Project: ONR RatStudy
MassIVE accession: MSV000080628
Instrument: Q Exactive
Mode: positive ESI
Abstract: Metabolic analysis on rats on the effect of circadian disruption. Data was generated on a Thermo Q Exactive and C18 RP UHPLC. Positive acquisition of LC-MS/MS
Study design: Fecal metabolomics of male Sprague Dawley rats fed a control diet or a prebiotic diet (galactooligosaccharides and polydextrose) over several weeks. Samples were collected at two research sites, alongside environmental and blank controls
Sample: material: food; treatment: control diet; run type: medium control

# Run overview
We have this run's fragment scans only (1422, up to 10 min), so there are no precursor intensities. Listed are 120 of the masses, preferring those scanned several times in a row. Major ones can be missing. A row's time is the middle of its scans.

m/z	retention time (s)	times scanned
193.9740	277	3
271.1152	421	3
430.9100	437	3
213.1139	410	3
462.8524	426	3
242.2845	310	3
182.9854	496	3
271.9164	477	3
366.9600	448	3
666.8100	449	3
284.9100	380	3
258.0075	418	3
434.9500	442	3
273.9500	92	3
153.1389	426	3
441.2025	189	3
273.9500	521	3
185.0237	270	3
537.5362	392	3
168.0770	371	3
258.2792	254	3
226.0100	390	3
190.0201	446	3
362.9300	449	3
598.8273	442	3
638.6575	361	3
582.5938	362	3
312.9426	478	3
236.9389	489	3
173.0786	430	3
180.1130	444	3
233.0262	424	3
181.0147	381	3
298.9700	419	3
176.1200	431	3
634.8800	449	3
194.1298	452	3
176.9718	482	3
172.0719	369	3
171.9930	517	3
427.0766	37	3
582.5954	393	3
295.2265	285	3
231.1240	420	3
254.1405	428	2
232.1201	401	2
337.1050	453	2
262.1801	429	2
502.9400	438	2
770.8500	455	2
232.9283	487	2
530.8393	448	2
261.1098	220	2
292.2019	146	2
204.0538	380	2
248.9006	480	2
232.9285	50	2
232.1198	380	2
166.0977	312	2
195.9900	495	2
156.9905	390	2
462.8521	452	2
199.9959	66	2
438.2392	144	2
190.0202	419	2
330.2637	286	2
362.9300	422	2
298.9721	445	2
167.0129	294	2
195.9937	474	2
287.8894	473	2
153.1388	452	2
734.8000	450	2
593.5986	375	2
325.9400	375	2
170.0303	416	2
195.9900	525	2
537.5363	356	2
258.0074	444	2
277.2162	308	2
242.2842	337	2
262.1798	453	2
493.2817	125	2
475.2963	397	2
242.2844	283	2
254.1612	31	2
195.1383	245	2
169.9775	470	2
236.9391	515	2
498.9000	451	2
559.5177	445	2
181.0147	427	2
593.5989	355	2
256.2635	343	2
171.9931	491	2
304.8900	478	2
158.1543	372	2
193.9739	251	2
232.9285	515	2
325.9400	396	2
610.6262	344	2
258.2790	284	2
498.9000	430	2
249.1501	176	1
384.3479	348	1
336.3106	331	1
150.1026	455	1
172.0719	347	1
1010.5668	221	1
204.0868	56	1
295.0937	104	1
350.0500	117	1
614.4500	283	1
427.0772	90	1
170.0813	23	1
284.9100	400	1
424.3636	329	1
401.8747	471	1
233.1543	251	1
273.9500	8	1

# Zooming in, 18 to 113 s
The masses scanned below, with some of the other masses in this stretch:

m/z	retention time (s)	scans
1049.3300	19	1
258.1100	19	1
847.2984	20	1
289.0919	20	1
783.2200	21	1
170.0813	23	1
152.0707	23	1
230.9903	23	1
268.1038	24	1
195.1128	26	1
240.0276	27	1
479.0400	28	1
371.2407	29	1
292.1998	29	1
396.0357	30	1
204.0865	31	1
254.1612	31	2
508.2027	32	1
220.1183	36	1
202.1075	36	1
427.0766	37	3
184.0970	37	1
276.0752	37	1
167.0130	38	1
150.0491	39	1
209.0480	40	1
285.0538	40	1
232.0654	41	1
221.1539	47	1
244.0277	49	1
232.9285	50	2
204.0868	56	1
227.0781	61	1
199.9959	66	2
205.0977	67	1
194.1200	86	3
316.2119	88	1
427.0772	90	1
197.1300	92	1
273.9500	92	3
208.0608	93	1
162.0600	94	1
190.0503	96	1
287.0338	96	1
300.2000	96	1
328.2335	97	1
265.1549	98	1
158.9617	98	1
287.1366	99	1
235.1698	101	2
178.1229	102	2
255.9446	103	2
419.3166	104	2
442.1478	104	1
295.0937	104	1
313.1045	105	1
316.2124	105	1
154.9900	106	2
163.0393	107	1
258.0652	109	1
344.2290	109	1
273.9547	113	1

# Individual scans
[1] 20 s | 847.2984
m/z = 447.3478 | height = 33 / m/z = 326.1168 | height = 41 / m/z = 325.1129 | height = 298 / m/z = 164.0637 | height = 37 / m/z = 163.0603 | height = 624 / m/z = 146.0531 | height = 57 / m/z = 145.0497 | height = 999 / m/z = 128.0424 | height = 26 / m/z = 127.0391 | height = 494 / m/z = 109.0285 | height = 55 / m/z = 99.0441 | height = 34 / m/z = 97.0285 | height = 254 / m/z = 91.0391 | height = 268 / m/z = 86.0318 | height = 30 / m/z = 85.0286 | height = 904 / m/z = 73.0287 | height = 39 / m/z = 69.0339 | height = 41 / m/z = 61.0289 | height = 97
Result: Fragments with one fitting formula: 91.0391 C3H7O3+, 85.0286 C4H5O2+, 61.0289 C2H5O2+. Formula: undetermined. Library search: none.

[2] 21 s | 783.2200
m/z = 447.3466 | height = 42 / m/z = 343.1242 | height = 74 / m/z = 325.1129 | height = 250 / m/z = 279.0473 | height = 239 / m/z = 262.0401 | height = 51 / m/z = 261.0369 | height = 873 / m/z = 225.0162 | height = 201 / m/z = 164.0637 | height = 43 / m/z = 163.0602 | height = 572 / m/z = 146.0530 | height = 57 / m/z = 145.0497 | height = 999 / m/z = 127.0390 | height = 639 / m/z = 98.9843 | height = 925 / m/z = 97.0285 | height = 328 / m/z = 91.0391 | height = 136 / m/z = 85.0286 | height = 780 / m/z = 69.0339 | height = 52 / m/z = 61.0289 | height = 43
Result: Fragments with one fitting formula: 91.0391 C3H7O3+, 85.0286 C4H5O2+. Formula: undetermined. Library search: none.

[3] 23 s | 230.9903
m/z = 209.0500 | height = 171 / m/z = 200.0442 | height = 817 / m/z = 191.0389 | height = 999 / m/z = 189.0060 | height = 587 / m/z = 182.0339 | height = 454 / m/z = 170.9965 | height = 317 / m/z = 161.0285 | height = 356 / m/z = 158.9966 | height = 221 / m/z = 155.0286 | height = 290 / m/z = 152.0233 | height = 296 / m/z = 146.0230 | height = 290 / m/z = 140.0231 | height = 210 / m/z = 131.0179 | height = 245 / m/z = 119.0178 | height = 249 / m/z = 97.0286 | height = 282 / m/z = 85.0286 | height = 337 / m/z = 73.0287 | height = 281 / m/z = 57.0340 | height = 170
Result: Fragments with one fitting formula: 73.0287 C3H5O2+. Formula: undetermined. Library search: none.

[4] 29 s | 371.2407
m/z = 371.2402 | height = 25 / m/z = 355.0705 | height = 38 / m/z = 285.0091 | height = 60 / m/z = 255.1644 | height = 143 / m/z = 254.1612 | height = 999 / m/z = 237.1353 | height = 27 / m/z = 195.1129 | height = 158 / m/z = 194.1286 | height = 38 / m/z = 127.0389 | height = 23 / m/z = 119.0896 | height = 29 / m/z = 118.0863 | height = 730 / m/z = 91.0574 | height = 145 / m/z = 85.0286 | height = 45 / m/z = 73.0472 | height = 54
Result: Fragments with one fitting formula: 118.0863 C5H12NO2+. Formula: undetermined. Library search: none.

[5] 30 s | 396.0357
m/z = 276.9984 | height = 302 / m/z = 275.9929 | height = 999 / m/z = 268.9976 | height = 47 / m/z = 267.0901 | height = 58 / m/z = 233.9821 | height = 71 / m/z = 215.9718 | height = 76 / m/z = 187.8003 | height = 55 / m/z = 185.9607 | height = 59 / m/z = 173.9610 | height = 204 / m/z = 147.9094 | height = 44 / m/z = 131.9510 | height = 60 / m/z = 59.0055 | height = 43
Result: Likely inorganic or metal-containing ion. (p = 0.80)

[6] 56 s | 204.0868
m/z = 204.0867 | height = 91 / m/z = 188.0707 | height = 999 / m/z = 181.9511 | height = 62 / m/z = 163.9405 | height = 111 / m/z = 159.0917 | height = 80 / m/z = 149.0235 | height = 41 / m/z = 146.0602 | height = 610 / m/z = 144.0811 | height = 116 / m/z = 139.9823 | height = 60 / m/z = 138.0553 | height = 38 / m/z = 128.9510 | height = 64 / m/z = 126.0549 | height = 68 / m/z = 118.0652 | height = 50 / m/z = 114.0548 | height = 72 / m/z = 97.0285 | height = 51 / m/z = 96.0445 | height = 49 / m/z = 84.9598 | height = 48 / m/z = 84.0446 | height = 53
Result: The ion is C8H14NO5+. A better scan would help confirm this. Some main peaks are unassigned, so the spectrum may be mixed.

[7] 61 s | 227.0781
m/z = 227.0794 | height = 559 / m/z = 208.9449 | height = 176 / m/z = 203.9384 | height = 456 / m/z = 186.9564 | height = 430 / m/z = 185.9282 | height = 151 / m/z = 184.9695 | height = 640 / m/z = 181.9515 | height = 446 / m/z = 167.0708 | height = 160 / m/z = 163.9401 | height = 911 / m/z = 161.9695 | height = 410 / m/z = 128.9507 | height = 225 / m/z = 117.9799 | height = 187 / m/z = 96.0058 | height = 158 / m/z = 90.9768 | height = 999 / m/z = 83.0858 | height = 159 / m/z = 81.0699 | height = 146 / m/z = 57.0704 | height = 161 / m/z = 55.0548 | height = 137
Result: Fragments with one fitting formula: 81.0699 C6H9+, 57.0704 C4H9+, 55.0548 C4H7+. Formula: undetermined. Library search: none.

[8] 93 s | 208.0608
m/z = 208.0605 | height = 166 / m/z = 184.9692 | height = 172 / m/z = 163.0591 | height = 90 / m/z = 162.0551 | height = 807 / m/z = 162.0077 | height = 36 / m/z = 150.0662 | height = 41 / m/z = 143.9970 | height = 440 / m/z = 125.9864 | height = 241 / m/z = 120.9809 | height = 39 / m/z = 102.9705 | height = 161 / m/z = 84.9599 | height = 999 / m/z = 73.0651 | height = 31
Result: Reads as calcium adduct ion (CaC4H14N3O4+). (p = 0.60)

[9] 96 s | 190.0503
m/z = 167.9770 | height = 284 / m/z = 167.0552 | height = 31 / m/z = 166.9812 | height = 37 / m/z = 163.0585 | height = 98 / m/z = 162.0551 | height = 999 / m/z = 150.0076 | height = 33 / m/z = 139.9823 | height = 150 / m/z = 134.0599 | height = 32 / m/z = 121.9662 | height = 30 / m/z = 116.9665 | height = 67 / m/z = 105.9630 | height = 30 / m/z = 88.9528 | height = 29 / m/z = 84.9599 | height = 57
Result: [M+H]+ of C10H7NO3, probably Kynurenic acid, O=C(O)c1cc(=O)c2ccccc2[nH]1. (p = 0.83). Likely class: Quinolines and derivatives.
Annotated peaks:
m/z 162.0551 C9H8NO2+ loss of CO
Ranked candidates for C10H7NO3 [M+H]+:
Kynurenic acid, O=C(O)c1cc(=O)c2ccccc2[nH]1 (0.83)
none of these (0.17)

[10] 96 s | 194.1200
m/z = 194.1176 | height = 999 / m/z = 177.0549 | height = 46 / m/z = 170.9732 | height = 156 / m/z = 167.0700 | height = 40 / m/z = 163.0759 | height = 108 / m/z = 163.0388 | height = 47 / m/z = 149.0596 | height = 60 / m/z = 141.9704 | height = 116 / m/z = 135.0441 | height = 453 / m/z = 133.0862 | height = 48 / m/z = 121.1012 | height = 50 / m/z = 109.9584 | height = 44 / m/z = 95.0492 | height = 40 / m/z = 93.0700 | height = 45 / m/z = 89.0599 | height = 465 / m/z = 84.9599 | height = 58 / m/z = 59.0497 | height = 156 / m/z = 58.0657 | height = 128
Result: Likely formula C11H15NO2 ([M+H]+, ion C11H16NO2+). (p = 0.83).
Annotated peaks:
m/z 194.1176 C11H16NO2+ (precursor)
m/z 163.0759 C10H11O2+ loss of CH5N
m/z 149.0596 C9H9O2+ loss of C2H7N
m/z 135.0441 C8H7O2+ loss of C3H9N
m/z 121.1012 C9H13+ loss of C2H3NO2
m/z 95.0492 C6H7O+ loss of C5H9NO
m/z 93.0700 C7H9+
m/z 59.0497 C3H7O+
m/z 58.0657 C3H8N+
Ranked candidates for C11H15NO2 [M+H]+:
4-[2-(methylamino)propyl]benzoic acid, CNC(C)Cc1ccc(C(=O)O)cc1 (0.11)
none of these (0.89)

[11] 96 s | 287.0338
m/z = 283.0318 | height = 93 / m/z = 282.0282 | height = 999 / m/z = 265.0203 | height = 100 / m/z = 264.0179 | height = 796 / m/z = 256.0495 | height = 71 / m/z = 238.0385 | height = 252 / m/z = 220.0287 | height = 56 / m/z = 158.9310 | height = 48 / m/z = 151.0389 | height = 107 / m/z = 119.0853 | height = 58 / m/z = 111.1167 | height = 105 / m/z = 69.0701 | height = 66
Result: Fragments with one fitting formula: 69.0701 C5H9+. Formula: undetermined. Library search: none.

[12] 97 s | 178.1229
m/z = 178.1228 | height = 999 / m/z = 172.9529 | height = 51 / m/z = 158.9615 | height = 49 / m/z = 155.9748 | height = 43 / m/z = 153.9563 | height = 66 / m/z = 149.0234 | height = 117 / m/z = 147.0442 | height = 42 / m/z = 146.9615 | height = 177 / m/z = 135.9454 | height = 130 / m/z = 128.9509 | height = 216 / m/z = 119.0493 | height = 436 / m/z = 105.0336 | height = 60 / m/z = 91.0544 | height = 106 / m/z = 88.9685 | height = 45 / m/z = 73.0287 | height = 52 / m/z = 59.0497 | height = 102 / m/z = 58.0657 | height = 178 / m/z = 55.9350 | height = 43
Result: Tentatively trimethyl(phenacyl)azanium, C[N+](C)(C)CC(=O)c1ccccc1 (C11H16NO, [M]+).

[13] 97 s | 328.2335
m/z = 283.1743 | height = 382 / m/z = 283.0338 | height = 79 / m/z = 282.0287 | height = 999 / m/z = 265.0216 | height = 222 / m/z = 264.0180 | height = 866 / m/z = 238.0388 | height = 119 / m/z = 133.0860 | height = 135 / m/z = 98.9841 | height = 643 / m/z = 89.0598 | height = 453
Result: Best ion formula, uncertain: C14H34NO7+. A better scan would help confirm this. Some main peaks are unassigned, so the spectrum may be mixed.

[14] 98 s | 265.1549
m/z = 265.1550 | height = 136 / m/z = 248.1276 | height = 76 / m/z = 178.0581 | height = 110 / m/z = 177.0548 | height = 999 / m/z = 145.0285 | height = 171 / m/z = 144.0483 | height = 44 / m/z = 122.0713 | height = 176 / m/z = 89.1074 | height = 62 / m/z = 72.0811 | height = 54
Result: C14H20N2O3, seen as [M+H]+. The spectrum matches Feruloylputrescine, COc1cc(C=CC(=O)NCCCCN)ccc1O (MSI level 2). Belongs to Phenylpropanoids and polyketides / Cinnamic acids and derivatives.
Annotated peaks:
m/z 265.1550 C14H21N2O3+ (precursor)
m/z 248.1276 C14H18NO3+ loss of NH3
m/z 177.0548 C10H9O3+ feruloyl acylium
m/z 145.0285 C9H5O2+
m/z 89.1074 C4H13N2+ (piece *NCCCCN)
m/z 72.0811 C4H10N+ (piece *CCCCN)

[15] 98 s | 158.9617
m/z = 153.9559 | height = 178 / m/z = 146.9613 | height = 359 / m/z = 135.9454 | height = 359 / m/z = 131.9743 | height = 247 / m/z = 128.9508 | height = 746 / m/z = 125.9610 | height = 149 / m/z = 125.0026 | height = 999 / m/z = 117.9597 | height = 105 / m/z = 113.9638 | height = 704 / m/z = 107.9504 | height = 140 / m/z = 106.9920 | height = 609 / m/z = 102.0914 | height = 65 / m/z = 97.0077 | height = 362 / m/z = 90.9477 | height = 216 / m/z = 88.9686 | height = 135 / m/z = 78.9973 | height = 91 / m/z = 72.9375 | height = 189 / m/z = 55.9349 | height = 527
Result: Likely salt cluster ion. (p = 0.80)

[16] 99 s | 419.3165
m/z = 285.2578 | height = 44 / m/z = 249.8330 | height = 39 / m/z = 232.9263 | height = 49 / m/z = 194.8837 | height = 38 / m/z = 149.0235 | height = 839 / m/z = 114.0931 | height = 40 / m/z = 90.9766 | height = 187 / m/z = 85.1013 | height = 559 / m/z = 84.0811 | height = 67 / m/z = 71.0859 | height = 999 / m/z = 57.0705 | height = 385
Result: Likely formula C26H42O4 ([M+H]+, ion C26H43O4+). (p = 0.96). Likely class: Benzene and substituted derivatives.
Annotated peaks:
m/z 285.2578 C21H33+
m/z 149.0235 C8H5O3+
m/z 85.1013 C6H13+
m/z 71.0859 C5H11+
m/z 57.0705 C4H9+

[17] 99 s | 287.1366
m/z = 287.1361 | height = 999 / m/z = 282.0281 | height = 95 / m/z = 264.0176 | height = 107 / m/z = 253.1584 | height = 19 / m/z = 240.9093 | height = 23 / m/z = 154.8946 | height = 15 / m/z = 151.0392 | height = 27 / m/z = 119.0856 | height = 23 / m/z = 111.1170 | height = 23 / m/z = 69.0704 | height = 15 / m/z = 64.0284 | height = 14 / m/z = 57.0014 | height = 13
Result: Elutes with scan 14, and the two masses fit one molecule, C14H20N2O3, as [M+H]+ there and [M+Na]+ here. So this ion is probably C14H20N2NaO3+.

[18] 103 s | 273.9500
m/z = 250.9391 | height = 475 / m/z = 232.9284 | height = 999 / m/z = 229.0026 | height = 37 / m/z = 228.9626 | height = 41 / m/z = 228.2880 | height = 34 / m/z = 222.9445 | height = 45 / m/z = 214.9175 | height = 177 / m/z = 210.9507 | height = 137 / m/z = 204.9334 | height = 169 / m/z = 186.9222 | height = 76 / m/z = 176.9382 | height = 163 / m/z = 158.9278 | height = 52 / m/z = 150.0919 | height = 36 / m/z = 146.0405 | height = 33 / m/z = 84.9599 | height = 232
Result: Likely inorganic or metal-containing ion. (p = 0.80)

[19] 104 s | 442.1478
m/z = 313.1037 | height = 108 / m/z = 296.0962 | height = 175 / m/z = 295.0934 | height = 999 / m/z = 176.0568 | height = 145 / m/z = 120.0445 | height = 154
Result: Level 2: folic acid | C19H19N7O6 | [M+H]+ | C(CCC(=O)O)(NC(=O)c1ccc(NCc2cnc3[nH]c(=N)nc(O)c3n2)cc1)C(=O)O Stereochemistry is not determined. Belongs to Organic acids and derivatives / Carboxylic acids and derivatives.
Annotated peaks:
m/z 313.1037 C14H13N6O3+
m/z 120.0445 C7H6NO+

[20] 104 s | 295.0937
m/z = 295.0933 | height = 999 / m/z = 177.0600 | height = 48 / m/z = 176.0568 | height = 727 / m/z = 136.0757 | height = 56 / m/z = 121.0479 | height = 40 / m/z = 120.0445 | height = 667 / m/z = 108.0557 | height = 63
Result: The ion is C14H11N6O2+. (p = 0.97). Likely class: Pteridines and derivatives.
Annotated peaks:
m/z 295.0933 C14H11N6O2+ (precursor)
m/z 176.0568 C7H6N5O+
m/z 120.0445 C7H6NO+
m/z 108.0557 C5H6N3+

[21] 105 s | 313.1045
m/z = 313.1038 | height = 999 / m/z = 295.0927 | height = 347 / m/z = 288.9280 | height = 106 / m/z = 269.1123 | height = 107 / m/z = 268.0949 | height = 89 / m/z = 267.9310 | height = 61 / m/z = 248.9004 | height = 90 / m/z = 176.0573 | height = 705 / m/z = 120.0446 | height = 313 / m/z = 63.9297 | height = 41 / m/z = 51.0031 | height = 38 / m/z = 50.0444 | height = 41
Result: C14H12N6O3, seen as [M+H]+; assigned to Pteroic acid, Nc1nc(O)c2nc(CNc3ccc(C(=O)O)cc3)cnc2n1. (p = 0.92).
Annotated peaks:
m/z 313.1038 C14H13N6O3+ (precursor)
m/z 295.0927 C14H11N6O2+ loss of H2O
m/z 176.0573 C7H6N5O+ (piece *Cc1cnc2nc(N)nc(O)c2n1)
m/z 120.0446 C7H6NO+
Ranked candidates for C14H12N6O3 [M+H]+:
Pteroic acid, Nc1nc(O)c2nc(CNc3ccc(C(=O)O)cc3)cnc2n1 (0.92)
none of these (0.08)

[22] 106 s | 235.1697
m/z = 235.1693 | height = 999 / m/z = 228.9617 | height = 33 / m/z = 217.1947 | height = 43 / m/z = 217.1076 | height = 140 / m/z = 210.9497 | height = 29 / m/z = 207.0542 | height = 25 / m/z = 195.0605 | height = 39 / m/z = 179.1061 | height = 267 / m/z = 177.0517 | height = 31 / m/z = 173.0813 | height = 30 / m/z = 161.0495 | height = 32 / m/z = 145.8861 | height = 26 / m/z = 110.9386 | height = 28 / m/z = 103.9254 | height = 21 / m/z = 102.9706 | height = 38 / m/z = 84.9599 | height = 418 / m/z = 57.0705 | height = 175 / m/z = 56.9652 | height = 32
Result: The ion is C15H23O2+.

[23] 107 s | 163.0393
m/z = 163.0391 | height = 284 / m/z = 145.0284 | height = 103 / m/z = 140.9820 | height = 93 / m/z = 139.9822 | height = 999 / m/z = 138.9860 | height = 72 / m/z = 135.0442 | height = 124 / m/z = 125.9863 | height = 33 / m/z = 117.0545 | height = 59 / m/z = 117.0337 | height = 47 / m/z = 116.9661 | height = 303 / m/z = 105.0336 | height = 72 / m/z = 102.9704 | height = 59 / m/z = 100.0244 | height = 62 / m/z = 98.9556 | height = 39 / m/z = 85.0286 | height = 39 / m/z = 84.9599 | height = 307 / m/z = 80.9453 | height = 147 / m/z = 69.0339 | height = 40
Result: Best ion formula, uncertain: C9H7O3+. Some main peaks are unassigned, so the spectrum may be mixed.

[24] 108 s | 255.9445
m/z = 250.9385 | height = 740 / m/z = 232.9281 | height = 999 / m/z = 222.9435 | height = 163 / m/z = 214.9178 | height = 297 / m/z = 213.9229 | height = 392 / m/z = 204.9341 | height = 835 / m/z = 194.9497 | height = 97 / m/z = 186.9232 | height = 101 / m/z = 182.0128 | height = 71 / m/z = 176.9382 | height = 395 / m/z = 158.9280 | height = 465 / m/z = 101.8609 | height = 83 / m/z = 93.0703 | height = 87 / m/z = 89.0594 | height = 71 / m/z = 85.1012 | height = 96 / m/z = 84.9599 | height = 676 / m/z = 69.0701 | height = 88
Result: Likely inorganic or metal-containing ion. (p = 0.80)

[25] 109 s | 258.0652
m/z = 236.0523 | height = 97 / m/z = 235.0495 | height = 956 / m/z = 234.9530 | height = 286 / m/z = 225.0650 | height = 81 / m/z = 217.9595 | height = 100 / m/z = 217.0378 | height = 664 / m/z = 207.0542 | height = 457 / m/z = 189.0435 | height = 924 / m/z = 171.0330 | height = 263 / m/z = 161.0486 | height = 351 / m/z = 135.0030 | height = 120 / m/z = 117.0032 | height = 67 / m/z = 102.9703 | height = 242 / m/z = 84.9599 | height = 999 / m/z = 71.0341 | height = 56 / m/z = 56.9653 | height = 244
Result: Reads as calcium adduct ion (CaC9H16NO5+). (p = 0.54)

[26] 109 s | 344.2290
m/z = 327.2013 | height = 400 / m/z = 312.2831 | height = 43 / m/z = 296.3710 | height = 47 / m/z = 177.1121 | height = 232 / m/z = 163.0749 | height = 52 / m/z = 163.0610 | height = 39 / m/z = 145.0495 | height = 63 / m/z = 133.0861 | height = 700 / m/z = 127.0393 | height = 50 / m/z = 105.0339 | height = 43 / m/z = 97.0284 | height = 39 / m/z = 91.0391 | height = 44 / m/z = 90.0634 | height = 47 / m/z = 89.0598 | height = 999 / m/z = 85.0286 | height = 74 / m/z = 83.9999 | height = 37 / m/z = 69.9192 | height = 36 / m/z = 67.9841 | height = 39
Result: Tentatively heptaethylene glycol, OCCOCCOCCOCCOCCOCCOCCO (C14H30O8, [M+NH4]+). (p = 0.68). Likely class: Organooxygen compounds.
Annotated peaks:
m/z 327.2013 C14H31O8+ loss of NH3
m/z 177.1121 C8H17O4+
m/z 163.0749 C10H11O2+
m/z 145.0495 C6H9O4+
m/z 133.0861 C6H13O3+
m/z 127.0393 C6H7O3+
m/z 105.0339 C7H5O+
m/z 91.0391 C3H7O3+
m/z 89.0598 C4H9O2+
m/z 85.0286 C4H5O2+
Ranked candidates for C14H30O8 [M+NH4]+:
heptaethylene glycol, OCCOCCOCCOCCOCCOCCOCCO (0.68)
none of these (0.32)

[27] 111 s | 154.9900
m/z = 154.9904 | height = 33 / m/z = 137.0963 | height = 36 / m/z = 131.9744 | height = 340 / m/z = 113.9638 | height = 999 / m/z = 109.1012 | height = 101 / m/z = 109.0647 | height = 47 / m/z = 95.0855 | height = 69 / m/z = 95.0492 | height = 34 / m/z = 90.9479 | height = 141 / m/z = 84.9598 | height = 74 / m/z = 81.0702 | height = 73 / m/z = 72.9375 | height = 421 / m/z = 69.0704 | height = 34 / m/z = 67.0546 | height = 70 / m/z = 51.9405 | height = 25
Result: Likely inorganic or metal-containing ion. (p = 0.80)

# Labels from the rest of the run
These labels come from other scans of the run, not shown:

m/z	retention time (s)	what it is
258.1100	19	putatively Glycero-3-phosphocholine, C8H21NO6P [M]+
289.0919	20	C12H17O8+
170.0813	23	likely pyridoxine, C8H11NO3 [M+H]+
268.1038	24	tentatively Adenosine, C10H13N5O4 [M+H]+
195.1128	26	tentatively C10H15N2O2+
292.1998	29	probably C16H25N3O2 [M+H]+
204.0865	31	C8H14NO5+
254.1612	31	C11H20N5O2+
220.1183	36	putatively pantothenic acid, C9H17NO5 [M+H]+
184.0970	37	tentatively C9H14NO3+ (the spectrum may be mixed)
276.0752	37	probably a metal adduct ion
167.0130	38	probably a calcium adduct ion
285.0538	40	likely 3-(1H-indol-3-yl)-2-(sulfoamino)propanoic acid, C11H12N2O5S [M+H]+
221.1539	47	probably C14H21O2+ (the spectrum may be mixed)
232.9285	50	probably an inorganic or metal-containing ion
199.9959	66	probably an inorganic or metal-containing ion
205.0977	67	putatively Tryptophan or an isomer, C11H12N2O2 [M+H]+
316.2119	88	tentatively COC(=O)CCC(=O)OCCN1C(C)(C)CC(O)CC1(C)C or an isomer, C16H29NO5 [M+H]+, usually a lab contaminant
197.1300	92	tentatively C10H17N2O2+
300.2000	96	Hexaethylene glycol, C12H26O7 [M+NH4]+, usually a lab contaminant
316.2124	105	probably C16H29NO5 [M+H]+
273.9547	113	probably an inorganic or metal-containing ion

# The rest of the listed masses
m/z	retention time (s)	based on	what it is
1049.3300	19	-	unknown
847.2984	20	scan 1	unknown
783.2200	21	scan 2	unknown
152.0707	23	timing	probably [M+H-H2O]+ of the molecule that gives 170.0813 (likely pyridoxine)
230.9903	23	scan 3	unknown
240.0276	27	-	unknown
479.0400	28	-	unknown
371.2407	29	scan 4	unknown
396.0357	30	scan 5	probably an inorganic or metal-containing ion
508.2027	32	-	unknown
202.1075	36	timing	probably [M+H-H2O]+ of the molecule that gives 220.1183 (putatively pantothenic acid)
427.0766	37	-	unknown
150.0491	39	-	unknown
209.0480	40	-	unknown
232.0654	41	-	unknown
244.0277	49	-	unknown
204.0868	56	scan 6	probably C8H14NO5+ (the spectrum may be mixed)
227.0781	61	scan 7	unknown
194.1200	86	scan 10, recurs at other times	probably C11H15NO2 [M+H]+ (perhaps background, or a peak's tail)
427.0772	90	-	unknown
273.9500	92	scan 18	probably an inorganic or metal-containing ion
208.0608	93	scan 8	probably a calcium adduct ion
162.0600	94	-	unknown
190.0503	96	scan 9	likely Kynurenic acid, C10H7NO3 [M+H]+
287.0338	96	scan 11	unknown
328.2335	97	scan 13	tentatively C14H34NO7+ (the spectrum may be mixed)
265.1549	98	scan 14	putatively Feruloylputrescine, C14H20N2O3 [M+H]+
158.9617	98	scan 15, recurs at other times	probably a salt cluster ion (perhaps background, or a peak's tail)
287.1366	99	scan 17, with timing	probably [M+Na]+ of the molecule that gives 265.1549 (putatively Feruloylputrescine)
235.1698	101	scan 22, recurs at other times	probably C15H23O2+ (perhaps background, or a peak's tail)
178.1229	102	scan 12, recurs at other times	tentatively trimethyl(phenacyl)azanium, C11H16NO [M]+ (perhaps background, or a peak's tail)
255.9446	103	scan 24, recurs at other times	probably an inorganic or metal-containing ion (perhaps background, or a peak's tail)
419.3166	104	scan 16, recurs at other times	probably C26H42O4 [M+H]+ (perhaps background, or a peak's tail)
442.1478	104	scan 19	putatively folic acid, C19H19N7O6 [M+H]+
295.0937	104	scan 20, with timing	probably [M+H-H2O]+ of the molecule that gives 313.1045 (Pteroic acid)
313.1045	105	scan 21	Pteroic acid, C14H12N6O3 [M+H]+
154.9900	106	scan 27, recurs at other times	probably an inorganic or metal-containing ion (perhaps background, or a peak's tail)
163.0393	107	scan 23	tentatively C9H7O3+ (the spectrum may be mixed)
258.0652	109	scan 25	probably a calcium adduct ion
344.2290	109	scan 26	tentatively heptaethylene glycol, C14H30O8 [M+NH4]+, usually a lab contaminant

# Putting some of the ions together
- At 23 s, 2 masses probably come from one molecule, likely pyridoxine (C8H11NO3): 170.0813 [M+H]+ and 152.0707 [M+H-H2O]+.
- At 36 s, 2 masses probably come from one molecule, putatively pantothenic acid (C9H17NO5): 220.1183 [M+H]+ and 202.1075 [M+H-H2O]+.
- At 98 s, 2 masses probably come from one molecule, putatively Feruloylputrescine (C14H20N2O3): 265.1549 [M+H]+ and 287.1366 [M+Na]+.
- At 105 s, 2 masses probably come from one molecule, Pteroic acid (C14H12N6O3): 313.1045 [M+H]+ and 295.0937 [M+H-H2O]+.